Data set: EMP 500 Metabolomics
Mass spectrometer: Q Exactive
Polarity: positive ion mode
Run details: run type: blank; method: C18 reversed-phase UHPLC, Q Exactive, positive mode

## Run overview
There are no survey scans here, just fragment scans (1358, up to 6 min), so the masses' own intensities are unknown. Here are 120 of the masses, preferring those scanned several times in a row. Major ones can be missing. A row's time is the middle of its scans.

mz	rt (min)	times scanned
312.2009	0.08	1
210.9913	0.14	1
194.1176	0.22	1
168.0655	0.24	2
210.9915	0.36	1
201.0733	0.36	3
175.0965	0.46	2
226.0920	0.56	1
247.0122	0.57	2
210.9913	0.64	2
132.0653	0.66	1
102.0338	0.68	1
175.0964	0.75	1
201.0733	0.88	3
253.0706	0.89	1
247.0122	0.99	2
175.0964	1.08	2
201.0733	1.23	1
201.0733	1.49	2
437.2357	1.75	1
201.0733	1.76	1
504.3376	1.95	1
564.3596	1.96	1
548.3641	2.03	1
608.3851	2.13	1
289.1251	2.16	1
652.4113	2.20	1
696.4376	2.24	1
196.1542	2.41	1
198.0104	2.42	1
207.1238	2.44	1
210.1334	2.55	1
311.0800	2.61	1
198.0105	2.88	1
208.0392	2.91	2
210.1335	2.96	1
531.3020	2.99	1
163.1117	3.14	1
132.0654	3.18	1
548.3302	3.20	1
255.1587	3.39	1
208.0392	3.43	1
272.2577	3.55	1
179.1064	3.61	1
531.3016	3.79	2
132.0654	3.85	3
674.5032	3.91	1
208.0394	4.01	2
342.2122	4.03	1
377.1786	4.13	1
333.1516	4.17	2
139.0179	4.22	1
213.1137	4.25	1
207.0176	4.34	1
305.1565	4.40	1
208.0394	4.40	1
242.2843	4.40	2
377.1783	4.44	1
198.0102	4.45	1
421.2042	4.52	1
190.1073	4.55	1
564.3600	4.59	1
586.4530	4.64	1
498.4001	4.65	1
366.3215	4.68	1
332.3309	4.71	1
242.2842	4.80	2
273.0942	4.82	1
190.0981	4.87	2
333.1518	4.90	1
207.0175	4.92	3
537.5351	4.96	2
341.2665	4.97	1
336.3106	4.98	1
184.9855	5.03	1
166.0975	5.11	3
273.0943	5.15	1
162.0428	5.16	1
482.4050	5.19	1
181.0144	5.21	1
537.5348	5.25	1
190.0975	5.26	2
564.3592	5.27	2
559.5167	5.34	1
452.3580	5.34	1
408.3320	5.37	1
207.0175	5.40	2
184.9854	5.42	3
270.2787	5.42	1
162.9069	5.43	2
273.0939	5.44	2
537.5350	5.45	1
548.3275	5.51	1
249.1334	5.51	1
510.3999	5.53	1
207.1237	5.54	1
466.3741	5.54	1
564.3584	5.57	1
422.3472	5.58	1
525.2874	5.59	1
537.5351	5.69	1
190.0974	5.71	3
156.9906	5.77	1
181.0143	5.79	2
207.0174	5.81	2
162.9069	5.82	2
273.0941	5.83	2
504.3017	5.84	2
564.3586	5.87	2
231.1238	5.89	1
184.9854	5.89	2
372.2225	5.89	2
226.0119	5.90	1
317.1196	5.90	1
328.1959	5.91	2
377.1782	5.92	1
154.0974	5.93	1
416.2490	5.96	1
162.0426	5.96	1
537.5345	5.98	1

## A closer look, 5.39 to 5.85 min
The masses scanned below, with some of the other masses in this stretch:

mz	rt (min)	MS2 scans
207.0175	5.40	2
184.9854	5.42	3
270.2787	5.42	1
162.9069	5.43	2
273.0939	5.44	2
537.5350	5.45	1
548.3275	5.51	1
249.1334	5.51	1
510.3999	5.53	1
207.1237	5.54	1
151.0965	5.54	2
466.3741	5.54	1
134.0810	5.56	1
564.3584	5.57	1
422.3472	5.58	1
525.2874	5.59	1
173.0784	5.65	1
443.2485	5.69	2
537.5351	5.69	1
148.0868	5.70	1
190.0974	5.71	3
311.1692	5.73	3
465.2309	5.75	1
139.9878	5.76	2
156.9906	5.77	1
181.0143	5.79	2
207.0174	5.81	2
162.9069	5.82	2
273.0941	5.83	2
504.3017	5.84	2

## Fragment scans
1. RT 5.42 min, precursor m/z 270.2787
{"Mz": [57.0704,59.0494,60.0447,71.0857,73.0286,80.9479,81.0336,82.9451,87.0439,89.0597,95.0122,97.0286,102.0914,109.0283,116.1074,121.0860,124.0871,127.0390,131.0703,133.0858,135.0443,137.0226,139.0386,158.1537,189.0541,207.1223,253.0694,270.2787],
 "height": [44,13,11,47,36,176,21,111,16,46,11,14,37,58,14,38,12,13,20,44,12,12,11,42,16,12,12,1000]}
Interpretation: The ion is C17H36NO+. A better scan would help confirm this.

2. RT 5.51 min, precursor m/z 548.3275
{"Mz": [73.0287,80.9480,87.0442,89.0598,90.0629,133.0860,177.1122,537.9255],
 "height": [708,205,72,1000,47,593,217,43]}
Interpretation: Ion C23H50NO13+, likely [M+NH4]+ of C23H46O13; structure open. Estimated probability 0.86.
Ranked candidates for C23H46O13 [M+NH4]+:
  O=COCCOCCOCCOCCOCCOCCOCCOCCOCCOCCOCCO (in silico) 20%
  other 80%
Annotated peaks:
  m/z 89.0598 C4H9O2+
  m/z 87.0442 C4H7O2+
  m/z 73.0287 C3H5O2+

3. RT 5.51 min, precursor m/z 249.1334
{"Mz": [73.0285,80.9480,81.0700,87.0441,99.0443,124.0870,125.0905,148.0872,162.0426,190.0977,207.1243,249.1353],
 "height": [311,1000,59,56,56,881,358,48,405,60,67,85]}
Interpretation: The ion is C11H21O6+. Another ion of the same compound would help confirm this. Some main peaks are unassigned, so the spectrum may be mixed.

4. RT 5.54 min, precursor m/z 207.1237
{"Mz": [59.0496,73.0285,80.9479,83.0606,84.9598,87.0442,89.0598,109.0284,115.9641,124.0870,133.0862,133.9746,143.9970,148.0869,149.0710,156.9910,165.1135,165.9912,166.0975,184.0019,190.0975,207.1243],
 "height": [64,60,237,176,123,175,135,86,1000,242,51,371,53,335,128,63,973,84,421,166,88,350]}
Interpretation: The ion is C10H15N4O+. Estimated probability 0.95.
Annotated peaks:
  m/z 207.1243 precursor
  m/z 190.0975 C10H12N3O+ loss of NH3
  m/z 166.0975 C8H12N3O+ loss of C2H3N
  m/z 165.1135 C8H13N4+ loss of C2H2O
  m/z 149.0710 C8H9N2O+ loss of C2H6N2
  m/z 148.0869 C8H10N3+ loss of C2H5NO
  m/z 124.0870 C6H10N3+ loss of C4H5NO
  m/z 83.0606 C4H7N2+
  m/z 59.0496 C3H7O+

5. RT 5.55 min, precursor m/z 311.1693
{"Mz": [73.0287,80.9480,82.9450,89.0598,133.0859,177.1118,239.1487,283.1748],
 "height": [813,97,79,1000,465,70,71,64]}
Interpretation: Likely O=COCCOCCOCCOCCOCCOCCO (C13H26O8, [M+H]+). Estimated probability 0.71. Likely class: Carboxylic acids and derivatives.
Ranked candidates for C13H26O8 [M+H]+:
  O=COCCOCCOCCOCCOCCOCCO 71%
  O=C(O)CCOCCOCCOCCOCCOCCO 3%
  other 26%
Annotated peaks:
  m/z 283.1748 C12H27O7+ loss of CO
  m/z 239.1487 C10H23O6+ loss of C3H4O2
  m/z 89.0598 C4H9O2+ (piece *CCOCCO)
  m/z 73.0287 C3H5O2+

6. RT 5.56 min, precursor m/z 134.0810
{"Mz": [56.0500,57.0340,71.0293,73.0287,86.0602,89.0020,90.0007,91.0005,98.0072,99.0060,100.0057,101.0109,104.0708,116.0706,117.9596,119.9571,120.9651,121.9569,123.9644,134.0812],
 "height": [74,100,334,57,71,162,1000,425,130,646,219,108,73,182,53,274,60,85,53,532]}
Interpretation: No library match. No confident formula. Losses from the precursor: H2O to 116.0706. Fragments with one fitting formula: 116.0706 C5H10NO2+, 104.0708 C4H10NO2+, 86.0602 C4H8NO+, 73.0287 C3H5O2+, 57.0340 C3H5O+, 56.0500 C3H6N+.

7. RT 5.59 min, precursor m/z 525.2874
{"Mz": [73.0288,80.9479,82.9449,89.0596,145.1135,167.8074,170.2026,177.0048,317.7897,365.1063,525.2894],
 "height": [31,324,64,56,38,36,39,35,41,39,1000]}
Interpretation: The ion is C22H46NaO12+. Another ion of the same compound would help confirm this.

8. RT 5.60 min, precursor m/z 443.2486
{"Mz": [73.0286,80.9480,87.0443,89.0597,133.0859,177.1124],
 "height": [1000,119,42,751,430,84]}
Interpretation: Ion C19H39O11+, likely [M+H]+ of C19H38O11; structure open. Estimated probability 0.76.
Ranked candidates for C19H38O11 [M+H]+:
  O=COCCOCCOCCOCCOCCOCCOCCOCCOCCO (in silico) 17%
  O=C(O)CCOCCOCCOCCOCCOCCOCCOCCOCCO 5%
  other 78%
Annotated peaks:
  m/z 89.0597 C4H9O2+
  m/z 87.0443 C4H7O2+
  m/z 73.0286 C3H5O2+

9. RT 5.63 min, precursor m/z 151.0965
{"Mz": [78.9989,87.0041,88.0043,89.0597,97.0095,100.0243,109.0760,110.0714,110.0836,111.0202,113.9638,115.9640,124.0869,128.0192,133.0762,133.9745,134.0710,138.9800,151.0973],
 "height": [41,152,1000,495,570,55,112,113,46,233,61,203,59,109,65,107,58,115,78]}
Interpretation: The ion is C6H15O4+. Some main peaks are unassigned, so the spectrum may be mixed.

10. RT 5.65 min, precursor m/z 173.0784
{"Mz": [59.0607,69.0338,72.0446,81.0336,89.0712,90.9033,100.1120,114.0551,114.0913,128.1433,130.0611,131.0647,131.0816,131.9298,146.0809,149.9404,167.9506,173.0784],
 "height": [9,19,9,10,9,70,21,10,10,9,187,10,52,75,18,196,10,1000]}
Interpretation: Best ion formula, uncertain: C6H14NaO4+. Another ion of the same compound would help confirm this.

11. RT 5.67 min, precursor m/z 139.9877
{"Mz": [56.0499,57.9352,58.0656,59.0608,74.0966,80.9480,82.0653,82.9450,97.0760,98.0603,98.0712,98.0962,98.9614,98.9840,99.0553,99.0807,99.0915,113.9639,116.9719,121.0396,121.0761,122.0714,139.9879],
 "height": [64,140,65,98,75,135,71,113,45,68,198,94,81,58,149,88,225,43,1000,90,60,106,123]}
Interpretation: Probably not a sample metabolite as such: nickel adduct ion, NiC4H6N2+. Estimated probability 0.60.

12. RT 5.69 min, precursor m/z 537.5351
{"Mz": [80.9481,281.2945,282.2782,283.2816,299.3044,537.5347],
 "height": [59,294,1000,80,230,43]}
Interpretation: Tentatively N-[2-(hexadecanoylamino)ethyl]hexadecanamide, CCCCCCCCCCCCCCCC(=O)NCCNC(=O)CCCCCCCCCCCCCCC or a related isomer (C34H68N2O2, [M+H]+). Estimated probability 0.68. Likely class: Fatty Acyls.
Annotated peaks:
  m/z 537.5347 precursor
  m/z 282.2782 C18H36NO+
  m/z 281.2945 C18H37N2+

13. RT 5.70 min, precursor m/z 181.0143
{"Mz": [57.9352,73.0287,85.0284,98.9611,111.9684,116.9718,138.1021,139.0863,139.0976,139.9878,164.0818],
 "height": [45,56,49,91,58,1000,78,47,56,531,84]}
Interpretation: Probably not a sample metabolite as such: nickel adduct ion, NiC6H9N3+. Estimated probability 0.54.

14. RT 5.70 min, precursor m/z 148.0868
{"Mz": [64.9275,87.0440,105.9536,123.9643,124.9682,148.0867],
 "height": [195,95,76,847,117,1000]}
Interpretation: Best ion formula, uncertain: C8H10N3+. This spectrum alone may not be enough to confirm it. Some main peaks are unassigned, so the spectrum may be mixed.

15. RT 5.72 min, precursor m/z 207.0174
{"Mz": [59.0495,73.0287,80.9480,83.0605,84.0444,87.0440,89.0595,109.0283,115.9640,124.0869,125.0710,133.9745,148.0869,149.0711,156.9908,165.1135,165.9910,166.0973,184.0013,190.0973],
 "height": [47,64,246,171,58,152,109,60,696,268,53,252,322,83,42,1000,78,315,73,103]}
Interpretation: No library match. No confident formula. Fragments with one fitting formula: 87.0440 C4H7O2+, 84.0444 C4H6NO+, 83.0605 C4H7N2+, 73.0287 C3H5O2+.

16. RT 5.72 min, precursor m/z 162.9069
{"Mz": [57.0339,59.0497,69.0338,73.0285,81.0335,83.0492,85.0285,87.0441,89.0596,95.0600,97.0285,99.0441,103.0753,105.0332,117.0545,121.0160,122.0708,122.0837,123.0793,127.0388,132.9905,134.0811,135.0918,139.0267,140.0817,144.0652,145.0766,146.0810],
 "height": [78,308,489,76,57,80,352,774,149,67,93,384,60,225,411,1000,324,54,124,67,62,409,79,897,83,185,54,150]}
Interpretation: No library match. No confident formula.

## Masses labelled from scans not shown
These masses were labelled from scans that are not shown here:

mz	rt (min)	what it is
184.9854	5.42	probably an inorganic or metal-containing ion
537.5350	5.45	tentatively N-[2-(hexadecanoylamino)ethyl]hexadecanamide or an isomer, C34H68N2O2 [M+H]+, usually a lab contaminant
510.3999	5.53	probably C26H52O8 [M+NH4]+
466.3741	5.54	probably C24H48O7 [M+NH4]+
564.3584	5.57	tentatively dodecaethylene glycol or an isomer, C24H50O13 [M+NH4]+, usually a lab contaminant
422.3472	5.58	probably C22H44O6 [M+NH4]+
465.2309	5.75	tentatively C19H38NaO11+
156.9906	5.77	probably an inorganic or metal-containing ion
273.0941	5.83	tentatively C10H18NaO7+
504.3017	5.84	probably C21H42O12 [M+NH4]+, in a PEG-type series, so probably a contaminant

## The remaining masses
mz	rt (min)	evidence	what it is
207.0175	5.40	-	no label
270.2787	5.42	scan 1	probably C17H36NO+
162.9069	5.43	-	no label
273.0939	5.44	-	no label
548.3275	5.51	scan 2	probably C23H46O13 [M+NH4]+
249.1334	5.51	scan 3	probably C11H21O6+ (the spectrum may be mixed)
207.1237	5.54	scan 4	C10H15N4O+
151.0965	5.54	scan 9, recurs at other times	probably C6H15O4+ (the spectrum may be mixed) (perhaps background, or a peak's tail)
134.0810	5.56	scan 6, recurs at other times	no label (perhaps background, or a peak's tail)
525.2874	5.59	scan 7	probably C22H46NaO12+
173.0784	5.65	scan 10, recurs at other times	tentatively C6H14NaO4+ (perhaps background, or a peak's tail)
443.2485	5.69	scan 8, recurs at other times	probably C19H38O11 [M+H]+ (perhaps background, or a peak's tail)
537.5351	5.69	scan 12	tentatively N-[2-(hexadecanoylamino)ethyl]hexadecanamide or an isomer, C34H68N2O2 [M+H]+, usually a lab contaminant
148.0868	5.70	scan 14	tentatively C8H10N3+ (the spectrum may be mixed)
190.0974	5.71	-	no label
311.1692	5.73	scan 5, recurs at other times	likely O=COCCOCCOCCOCCOCCOCCO, C13H26O8 [M+H]+, usually a lab contaminant (perhaps background, or a peak's tail)
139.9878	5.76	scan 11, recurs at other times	probably a nickel adduct ion (perhaps background, or a peak's tail)
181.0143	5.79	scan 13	probably a nickel adduct ion
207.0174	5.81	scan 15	no label
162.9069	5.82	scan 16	no label